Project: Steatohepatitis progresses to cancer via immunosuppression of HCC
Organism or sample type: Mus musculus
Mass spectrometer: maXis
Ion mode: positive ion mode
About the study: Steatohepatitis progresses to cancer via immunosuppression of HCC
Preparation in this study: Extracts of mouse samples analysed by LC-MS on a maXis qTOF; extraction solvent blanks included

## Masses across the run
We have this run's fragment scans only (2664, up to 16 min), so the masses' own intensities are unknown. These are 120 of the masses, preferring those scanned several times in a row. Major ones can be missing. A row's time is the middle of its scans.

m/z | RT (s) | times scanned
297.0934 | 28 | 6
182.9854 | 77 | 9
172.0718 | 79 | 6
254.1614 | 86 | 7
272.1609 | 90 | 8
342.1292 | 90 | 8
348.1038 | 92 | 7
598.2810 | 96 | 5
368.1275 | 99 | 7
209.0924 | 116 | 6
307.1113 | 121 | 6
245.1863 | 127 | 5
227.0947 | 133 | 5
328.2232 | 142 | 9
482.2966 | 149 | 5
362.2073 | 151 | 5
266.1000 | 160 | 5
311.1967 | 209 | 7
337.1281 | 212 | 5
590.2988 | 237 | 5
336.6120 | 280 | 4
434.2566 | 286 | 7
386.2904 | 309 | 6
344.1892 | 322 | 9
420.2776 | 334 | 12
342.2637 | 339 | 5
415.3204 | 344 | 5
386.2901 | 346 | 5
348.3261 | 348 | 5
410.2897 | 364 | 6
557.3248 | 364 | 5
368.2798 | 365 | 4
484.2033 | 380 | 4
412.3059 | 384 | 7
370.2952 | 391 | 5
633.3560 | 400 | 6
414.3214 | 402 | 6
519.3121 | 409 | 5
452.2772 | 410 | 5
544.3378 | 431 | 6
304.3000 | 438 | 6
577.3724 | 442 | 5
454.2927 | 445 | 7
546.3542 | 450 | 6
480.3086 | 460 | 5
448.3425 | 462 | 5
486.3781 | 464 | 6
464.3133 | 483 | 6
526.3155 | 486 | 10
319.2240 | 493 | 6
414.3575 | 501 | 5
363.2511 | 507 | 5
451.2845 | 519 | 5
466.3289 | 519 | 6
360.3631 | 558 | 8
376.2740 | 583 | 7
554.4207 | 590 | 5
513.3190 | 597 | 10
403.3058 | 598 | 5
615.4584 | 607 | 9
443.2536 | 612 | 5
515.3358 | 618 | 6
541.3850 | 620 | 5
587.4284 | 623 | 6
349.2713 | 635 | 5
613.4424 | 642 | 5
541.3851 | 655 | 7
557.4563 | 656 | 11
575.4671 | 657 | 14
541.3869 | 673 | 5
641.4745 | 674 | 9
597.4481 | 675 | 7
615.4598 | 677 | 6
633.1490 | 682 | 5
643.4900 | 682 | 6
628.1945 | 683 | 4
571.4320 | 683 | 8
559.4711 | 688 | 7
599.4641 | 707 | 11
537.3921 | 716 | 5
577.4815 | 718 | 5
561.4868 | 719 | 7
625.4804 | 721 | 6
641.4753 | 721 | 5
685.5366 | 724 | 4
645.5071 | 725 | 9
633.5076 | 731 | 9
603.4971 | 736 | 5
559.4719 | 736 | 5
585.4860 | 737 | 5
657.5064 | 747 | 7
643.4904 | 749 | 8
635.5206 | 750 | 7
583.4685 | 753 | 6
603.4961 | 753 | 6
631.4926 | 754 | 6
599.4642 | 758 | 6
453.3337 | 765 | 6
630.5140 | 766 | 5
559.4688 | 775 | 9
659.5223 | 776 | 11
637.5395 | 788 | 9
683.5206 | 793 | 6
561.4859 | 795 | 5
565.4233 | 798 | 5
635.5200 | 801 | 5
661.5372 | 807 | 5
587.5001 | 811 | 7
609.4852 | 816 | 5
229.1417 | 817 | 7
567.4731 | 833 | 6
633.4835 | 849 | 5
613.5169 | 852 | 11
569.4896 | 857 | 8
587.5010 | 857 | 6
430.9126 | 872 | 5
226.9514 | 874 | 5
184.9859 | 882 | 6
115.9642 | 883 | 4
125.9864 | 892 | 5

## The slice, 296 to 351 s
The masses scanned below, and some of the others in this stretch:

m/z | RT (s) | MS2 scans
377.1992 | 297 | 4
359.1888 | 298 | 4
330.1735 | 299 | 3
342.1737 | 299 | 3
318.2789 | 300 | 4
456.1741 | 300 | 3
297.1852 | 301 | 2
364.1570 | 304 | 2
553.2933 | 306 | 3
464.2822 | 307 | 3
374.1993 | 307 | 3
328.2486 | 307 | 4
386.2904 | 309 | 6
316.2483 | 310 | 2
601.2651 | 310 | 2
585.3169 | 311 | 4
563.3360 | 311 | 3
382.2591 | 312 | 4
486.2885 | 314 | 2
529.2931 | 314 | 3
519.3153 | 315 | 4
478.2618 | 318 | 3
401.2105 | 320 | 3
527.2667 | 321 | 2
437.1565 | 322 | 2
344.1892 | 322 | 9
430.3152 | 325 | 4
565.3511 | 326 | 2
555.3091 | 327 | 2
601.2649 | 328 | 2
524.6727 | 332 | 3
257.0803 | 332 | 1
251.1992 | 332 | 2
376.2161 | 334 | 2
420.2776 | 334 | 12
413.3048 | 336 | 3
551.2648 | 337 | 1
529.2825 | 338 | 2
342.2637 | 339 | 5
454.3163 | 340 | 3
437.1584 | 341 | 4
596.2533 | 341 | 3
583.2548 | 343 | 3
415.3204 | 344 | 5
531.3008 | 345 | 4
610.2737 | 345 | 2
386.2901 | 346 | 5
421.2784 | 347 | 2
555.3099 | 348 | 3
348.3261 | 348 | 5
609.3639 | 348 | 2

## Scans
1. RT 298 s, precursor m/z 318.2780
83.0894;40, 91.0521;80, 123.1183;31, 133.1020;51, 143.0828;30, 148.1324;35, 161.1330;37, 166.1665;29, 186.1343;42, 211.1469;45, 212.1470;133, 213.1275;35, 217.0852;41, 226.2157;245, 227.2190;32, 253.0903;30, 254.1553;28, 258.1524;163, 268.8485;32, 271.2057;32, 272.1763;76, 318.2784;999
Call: Tentative composition C21H36NO+. A better scan would help confirm this.

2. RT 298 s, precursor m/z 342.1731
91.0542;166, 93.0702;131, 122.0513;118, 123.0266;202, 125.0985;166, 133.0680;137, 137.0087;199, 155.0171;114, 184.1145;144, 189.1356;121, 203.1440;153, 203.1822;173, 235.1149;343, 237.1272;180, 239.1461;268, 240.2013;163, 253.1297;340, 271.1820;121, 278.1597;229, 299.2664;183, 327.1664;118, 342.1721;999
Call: Small ions: 93.0702 C7H9+.

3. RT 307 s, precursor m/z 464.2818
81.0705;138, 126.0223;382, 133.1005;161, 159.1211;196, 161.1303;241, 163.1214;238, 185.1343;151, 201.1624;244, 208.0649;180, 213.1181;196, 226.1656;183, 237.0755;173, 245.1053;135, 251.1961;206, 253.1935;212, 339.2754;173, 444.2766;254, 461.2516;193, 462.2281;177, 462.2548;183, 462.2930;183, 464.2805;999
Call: Tentative composition C26H42NO4S+. A better scan would help confirm this.
Peak formulas, by exact mass:
- m/z 464.2805 C26H42NO4S+ precursor
- m/z 253.1935 C19H25+
- m/z 237.0755 C16H13S+
- m/z 208.0649 C7H14NO4S+
- m/z 201.1624 C15H21+
- m/z 185.1343 C11H21S+
- m/z 159.1211 C9H19S+
- m/z 133.1005 C10H13+
- m/z 126.0223 C2H8NO3S+
- m/z 81.0705 C6H9+

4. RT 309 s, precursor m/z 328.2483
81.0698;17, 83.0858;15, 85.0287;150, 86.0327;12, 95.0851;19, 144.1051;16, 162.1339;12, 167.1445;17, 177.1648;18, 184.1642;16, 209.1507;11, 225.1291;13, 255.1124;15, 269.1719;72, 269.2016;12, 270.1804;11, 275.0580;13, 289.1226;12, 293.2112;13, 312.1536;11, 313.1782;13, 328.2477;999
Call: Tentative composition C18H34NO4+. Likely class: Fatty Acyls.
Peak formulas, by exact mass:
- m/z 328.2477 C18H34NO4+ precursor
- m/z 293.2112 C18H29O3+ loss of H2O + NH3
- m/z 269.1719 C15H25O4+ loss of C3H9N
- m/z 177.1648 C13H21+
- m/z 167.1445 C11H19O+
- m/z 95.0851 C7H11+
- m/z 85.0287 C4H5O2+
- m/z 83.0858 C6H11+
- m/z 81.0698 C6H9+

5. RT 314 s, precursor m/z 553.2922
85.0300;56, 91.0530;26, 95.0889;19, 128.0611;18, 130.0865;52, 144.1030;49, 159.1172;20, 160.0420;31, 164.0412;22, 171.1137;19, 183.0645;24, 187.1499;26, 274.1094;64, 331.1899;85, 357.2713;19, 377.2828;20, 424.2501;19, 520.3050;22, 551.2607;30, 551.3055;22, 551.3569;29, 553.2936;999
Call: Mass differences fit C5H7NO3 to 424.2501. Small ions: 159.1172 C12H15+, 85.0300 C4H5O2+.

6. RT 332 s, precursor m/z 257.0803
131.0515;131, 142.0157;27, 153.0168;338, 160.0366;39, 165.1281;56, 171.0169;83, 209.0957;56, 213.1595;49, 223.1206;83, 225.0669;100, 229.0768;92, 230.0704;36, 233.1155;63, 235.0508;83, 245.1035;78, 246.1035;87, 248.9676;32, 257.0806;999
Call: [M+H]+ of C15H12O4; a weak lead is Pinocembrin, O=C1CC(c2ccccc2)Oc2cc(O)cc(O)c21 or something close to it.

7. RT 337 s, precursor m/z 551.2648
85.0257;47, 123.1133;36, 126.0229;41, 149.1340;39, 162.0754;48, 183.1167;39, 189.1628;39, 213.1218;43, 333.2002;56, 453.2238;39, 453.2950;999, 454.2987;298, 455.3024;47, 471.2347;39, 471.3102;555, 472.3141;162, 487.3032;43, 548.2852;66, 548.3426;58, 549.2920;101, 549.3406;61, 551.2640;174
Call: Tentative composition C27H44NaO8S+. Likely class: Steroids and steroid derivatives.
Peak formulas, by exact mass:
- m/z 551.2640 C27H44NaO8S+ precursor
- m/z 487.3032 C27H44NaO6+ loss of O2S
- m/z 471.3102 C27H44NaO5+ loss of SO3
- m/z 453.2950 C27H42NaO4+ loss of H2O4S
- m/z 333.2002 C18H30NaO4+
- m/z 85.0257 C2H6NaO2+

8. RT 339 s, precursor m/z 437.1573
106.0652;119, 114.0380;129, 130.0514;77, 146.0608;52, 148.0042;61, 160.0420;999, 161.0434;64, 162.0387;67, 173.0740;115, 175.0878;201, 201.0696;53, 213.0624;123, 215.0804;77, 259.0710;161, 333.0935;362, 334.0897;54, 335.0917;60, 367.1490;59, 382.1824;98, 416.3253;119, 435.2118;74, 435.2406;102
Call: Small ions: 106.0652 C7H8N+.

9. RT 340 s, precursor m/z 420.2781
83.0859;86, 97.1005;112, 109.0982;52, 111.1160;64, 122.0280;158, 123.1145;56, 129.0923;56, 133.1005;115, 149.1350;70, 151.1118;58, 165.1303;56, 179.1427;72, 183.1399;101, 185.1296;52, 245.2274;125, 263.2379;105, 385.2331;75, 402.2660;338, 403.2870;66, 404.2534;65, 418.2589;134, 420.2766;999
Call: Tentative composition C24H38NO5+. A better scan would help confirm this.
Peak formulas, by exact mass:
- m/z 420.2766 C24H38NO5+ precursor
- m/z 402.2660 C24H36NO4+ loss of H2O
- m/z 385.2331 C24H33O4+ loss of H2O + NH3
- m/z 263.2379 C18H31O+
- m/z 245.2274 C18H29+
- m/z 179.1427 C12H19O+
- m/z 151.1118 C10H15O+
- m/z 133.1005 C10H13+
- m/z 129.0923 C7H13O2+
- m/z 111.1160 C8H15+
- m/z 97.1005 C7H13+
- m/z 83.0859 C6H11+

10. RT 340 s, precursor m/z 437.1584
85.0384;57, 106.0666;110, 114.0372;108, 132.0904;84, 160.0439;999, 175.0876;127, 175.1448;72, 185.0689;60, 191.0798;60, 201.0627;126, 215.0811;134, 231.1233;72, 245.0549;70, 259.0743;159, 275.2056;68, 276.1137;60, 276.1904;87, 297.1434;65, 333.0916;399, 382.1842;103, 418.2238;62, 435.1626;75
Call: Formula candidates: C17H29N2O9S+ 0.09. Small ions: 85.0384 C3H5N2O+.

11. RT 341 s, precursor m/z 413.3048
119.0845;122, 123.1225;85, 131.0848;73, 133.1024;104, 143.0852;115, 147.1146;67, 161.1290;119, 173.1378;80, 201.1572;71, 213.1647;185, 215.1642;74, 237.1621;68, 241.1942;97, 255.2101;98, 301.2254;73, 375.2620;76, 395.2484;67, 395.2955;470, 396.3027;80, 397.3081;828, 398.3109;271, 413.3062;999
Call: Ion formula C27H41O3+; adduct and structure open.

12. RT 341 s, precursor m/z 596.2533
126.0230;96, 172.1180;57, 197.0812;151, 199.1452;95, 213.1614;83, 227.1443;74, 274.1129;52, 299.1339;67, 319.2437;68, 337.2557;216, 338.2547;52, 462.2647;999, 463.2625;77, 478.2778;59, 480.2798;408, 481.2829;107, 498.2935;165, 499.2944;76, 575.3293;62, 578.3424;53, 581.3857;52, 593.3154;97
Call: [M+H]+ of C26H45NO10S2; a weak lead is 3-Sulfocholyltaurine, CC(CCC(=O)NCCS(=O)(=O)O)C1CCC2C3C(O)CC4CC(OS(=O)(=O)O)CCC4(C)C3CC(O)C12C or something close to it. Likely class: Steroids and steroid derivatives.
Ranked candidates for C26H45NO10S2 [M+H]+:
- 3-Sulfocholyltaurine, CC(CCC(=O)NCCS(=O)(=O)O)C1CCC2C3C(O)CC4CC(OS(=O)(=O)O)CCC4(C)C3CC(O)C12C, p=0.32
- CC(CCC(=O)NCCS(=O)(=O)O)C1CCC2C3C(OS(=O)(=O)O)CC4CC(O)CCC4(C)C3CC(O)C12C, p=0.07
- CC(CCC(=O)NCCS(=O)(=O)O)C1CCC2C3C(OS(=O)(=O)O)C(O)C4CC(O)CCC4(C)C3CCC12C, p=0.03
- not listed, p=0.58
Peak formulas, by exact mass:
- m/z 338.2547 C16H36NO6+
- m/z 213.1614 C16H21+
- m/z 197.0812 C10H13O4+
- m/z 126.0230 C2H8NO3S+

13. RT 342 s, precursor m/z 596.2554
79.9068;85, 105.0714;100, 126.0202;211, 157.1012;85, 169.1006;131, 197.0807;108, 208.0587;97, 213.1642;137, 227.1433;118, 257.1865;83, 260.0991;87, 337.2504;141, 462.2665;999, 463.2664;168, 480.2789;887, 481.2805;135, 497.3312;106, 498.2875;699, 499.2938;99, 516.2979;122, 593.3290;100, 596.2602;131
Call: [M+H]+ of C26H45NO10S2; a weak lead is 3-Sulfocholyltaurine, CC(CCC(=O)NCCS(=O)(=O)O)C1CCC2C3C(O)CC4CC(OS(=O)(=O)O)CCC4(C)C3CC(O)C12C or something close to it. Likely class: Steroids and steroid derivatives.
Ranked candidates for C26H45NO10S2 [M+H]+:
- 3-Sulfocholyltaurine, CC(CCC(=O)NCCS(=O)(=O)O)C1CCC2C3C(O)CC4CC(OS(=O)(=O)O)CCC4(C)C3CC(O)C12C, p=0.32
- CC(CCC(=O)NCCS(=O)(=O)O)C1CCC2C3C(OS(=O)(=O)O)CC4CC(O)CCC4(C)C3CC(O)C12C, p=0.07
- CC(CCC(=O)NCCS(=O)(=O)O)C1CCC2C3C(OS(=O)(=O)O)C(O)C4CC(O)CCC4(C)C3CCC12C, p=0.03
- not listed, p=0.58
Peak formulas, by exact mass:
- m/z 596.2602 C26H46NO10S2+ precursor
- m/z 516.2979 C26H46NO7S+ loss of SO3
- m/z 498.2875 C26H44NO6S+ loss of H2O4S
- m/z 337.2504 C24H33O+
- m/z 260.0991 C7H18NO9+
- m/z 227.1433 C16H19O+
- m/z 213.1642 C16H21+
- m/z 197.0807 C10H13O4+
- m/z 169.1006 C13H13+
- m/z 157.1012 C12H13+
- m/z 126.0202 C2H8NO3S+
- m/z 105.0714 C8H9+

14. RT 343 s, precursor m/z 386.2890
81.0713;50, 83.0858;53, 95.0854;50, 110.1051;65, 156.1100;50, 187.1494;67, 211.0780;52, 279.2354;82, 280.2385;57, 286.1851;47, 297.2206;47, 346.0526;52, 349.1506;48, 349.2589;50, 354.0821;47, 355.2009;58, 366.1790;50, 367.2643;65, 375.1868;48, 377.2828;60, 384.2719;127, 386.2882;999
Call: Tentative composition C21H40NO5+. A better scan would help confirm this.

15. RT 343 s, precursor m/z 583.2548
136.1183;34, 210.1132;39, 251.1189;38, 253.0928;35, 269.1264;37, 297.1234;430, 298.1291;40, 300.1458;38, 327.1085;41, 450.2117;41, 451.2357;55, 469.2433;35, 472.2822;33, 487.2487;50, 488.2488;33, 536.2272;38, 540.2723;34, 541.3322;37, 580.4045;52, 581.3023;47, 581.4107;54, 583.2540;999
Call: Tentative composition C33H35N4O6+.
Peak formulas, by exact mass:
- m/z 583.2540 C33H35N4O6+ precursor
- m/z 327.1085 C16H15N4O4+
- m/z 300.1458 C14H22NO6+
- m/z 297.1234 C17H17N2O3+
- m/z 253.0928 C10H13N4O4+
- m/z 251.1189 C16H15N2O+
- m/z 210.1132 C11H16NO3+

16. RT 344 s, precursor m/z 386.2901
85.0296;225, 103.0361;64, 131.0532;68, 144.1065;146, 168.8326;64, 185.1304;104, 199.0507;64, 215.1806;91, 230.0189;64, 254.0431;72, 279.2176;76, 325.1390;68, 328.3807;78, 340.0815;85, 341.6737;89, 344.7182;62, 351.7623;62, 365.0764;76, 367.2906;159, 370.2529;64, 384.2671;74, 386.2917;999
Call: Tentative composition C21H40NO5+. A better scan would help confirm this.

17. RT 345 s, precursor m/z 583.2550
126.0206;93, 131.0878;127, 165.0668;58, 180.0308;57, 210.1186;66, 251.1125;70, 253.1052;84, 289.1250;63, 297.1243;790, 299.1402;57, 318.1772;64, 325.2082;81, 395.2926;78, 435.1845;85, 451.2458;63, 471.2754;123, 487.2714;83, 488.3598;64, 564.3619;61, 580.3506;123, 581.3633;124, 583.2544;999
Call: Tentative composition C33H35N4O6+.
Peak formulas, by exact mass:
- m/z 583.2544 C33H35N4O6+ precursor
- m/z 289.1250 C20H17O2+
- m/z 253.1052 C13H17O5+
- m/z 251.1125 C11H15N4O3+
- m/z 165.0668 C8H9N2O2+

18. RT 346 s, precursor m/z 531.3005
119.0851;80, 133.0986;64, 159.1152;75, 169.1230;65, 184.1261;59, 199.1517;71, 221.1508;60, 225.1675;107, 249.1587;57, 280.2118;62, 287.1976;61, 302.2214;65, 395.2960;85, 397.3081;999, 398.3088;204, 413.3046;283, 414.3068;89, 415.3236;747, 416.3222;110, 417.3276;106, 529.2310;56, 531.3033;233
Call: Ion formula C27H47O8S+; adduct and structure open. Much of the strong signal is not assigned to this ion.

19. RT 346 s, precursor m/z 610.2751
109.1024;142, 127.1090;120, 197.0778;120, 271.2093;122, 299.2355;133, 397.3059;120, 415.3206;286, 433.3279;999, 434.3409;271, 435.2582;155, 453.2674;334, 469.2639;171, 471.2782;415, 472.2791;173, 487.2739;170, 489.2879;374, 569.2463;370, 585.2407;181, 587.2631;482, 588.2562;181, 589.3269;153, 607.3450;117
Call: Small ions: 109.1024 C8H13+.

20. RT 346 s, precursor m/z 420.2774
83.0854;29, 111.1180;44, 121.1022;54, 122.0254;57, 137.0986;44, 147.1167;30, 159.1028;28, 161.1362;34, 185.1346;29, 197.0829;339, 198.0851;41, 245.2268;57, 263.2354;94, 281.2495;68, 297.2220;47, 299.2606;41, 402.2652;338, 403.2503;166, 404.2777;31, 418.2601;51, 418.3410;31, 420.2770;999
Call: C21H42NO5S+; most likely C21H41NO5S as [M+H]+. No structure assigned. A better scan would help confirm this.
Peak formulas, by exact mass:
- m/z 420.2770 C21H42NO5S+ precursor
- m/z 403.2503 C21H39O5S+ loss of NH3
- m/z 402.2652 C21H40NO4S+ loss of H2O
- m/z 299.2606 C18H35O3+
- m/z 297.2220 C18H33OS+
- m/z 281.2495 C18H33O2+
- m/z 263.2354 C18H31O+
- m/z 245.2268 C18H29+
- m/z 197.0829 C7H17O4S+
- m/z 185.1346 C11H21S+
- m/z 161.1362 C9H21S+
- m/z 159.1028 C8H15O3+
- m/z 147.1167 C11H15+
- m/z 122.0254 C3H8NO2S+
- m/z 121.1022 C9H13+
- m/z 111.1180 C8H15+
- m/z 83.0854 C6H11+

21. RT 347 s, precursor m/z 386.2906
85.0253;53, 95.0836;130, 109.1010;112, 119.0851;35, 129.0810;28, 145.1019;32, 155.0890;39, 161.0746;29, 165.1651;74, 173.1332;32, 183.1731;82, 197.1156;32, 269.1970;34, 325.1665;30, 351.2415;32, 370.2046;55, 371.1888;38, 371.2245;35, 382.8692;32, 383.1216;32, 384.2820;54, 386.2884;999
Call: Tentative composition C21H40NO5+. A better scan would help confirm this.

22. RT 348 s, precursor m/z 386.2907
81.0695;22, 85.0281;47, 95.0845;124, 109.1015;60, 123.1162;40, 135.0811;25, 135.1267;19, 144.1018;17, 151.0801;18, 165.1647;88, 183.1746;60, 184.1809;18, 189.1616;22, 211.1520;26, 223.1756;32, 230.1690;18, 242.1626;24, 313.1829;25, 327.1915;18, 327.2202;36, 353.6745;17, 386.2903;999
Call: Tentative composition C21H40NO5+.
Ranked candidates for C21H36O5 [M+NH4]+:
- Carboprost, CCCCCC(C)(O)C=CC1C(O)CC(O)C1CC=CCCCC(=O)O, p=0.10
- COC(=O)C(C)C1CCC(C)(CCC2=C(C)C(OC)CCC2(C)C)OO1, p=0.05
- not listed, p=0.85
Peak formulas, by exact mass:
- m/z 386.2903 C21H40NO5+ precursor
- m/z 189.1616 C14H21+
- m/z 183.1746 C12H23O+
- m/z 165.1647 C12H21+
- m/z 144.1018 C7H14NO2+
- m/z 135.0811 C9H11O+
- m/z 123.1162 C9H15+
- m/z 109.1015 C8H13+
- m/z 95.0845 C7H11+
- m/z 85.0281 C4H5O2+
- m/z 81.0695 C6H9+

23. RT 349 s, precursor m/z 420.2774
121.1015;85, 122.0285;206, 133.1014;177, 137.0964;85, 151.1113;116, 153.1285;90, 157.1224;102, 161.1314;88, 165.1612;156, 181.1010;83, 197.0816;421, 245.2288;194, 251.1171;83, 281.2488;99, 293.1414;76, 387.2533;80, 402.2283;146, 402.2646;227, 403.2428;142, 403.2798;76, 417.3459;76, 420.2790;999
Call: C21H42NO5S+; most likely C21H41NO5S as [M+H]+. No structure assigned. A better scan would help confirm this.
Peak formulas, by exact mass:
- m/z 420.2790 C21H42NO5S+ precursor
- m/z 402.2646 C21H40NO4S+ loss of H2O
- m/z 293.1414 C13H25O5S+
- m/z 281.2488 C18H33O2+
- m/z 197.0816 C10H13O4+
- m/z 181.1010 C14H13+
- m/z 161.1314 C12H17+
- m/z 157.1224 C9H17O2+
- m/z 153.1285 C10H17O+
- m/z 151.1113 C10H15O+
- m/z 137.0964 C9H13O+
- m/z 133.1014 C10H13+
- m/z 122.0285 C3H8NO2S+
- m/z 121.1015 C9H13+

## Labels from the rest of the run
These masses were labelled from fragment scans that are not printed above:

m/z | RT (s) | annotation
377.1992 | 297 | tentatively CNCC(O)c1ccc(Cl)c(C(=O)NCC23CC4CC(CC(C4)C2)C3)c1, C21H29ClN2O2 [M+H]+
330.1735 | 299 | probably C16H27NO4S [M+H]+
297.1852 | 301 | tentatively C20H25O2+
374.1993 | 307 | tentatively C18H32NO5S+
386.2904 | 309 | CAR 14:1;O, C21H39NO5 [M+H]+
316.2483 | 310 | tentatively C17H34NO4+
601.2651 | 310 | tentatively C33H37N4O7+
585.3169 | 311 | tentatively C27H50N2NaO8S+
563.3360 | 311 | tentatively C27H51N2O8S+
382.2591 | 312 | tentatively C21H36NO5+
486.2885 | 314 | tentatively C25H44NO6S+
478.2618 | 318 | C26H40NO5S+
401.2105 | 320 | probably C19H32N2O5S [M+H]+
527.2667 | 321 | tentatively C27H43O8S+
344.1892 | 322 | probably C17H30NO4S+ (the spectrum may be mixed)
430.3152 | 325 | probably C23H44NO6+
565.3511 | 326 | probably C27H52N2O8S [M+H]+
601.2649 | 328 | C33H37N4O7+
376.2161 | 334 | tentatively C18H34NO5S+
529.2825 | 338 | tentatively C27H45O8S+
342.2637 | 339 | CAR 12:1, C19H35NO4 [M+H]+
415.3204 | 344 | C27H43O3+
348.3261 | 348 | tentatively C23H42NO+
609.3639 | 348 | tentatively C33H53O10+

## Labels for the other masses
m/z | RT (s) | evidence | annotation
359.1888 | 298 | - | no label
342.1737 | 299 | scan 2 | no label
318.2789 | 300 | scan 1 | tentatively C21H36NO+
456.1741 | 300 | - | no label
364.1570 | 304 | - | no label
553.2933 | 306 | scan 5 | no label
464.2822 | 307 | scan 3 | tentatively C26H42NO4S+
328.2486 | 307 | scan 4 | tentatively C18H34NO4+
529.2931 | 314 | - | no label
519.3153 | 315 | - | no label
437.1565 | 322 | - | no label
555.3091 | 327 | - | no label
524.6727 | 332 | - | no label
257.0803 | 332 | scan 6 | tentatively Pinocembrin or an isomer, C15H12O4 [M+H]+
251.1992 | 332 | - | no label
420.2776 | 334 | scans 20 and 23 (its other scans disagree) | probably C21H41NO5S [M+H]+
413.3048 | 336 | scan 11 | probably C27H41O3+
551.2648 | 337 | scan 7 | tentatively C27H44NaO8S+
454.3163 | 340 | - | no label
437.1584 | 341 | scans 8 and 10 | no label
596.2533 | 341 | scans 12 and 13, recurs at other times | tentatively 3-Sulfocholyltaurine or an isomer, C26H45NO10S2 [M+H]+ (perhaps background, or a peak's tail)
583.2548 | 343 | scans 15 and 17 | tentatively C33H35N4O6+
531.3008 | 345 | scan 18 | probably C27H47O8S+ (the spectrum may be mixed)
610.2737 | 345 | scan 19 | no label
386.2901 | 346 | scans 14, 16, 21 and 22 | tentatively C21H40NO5+
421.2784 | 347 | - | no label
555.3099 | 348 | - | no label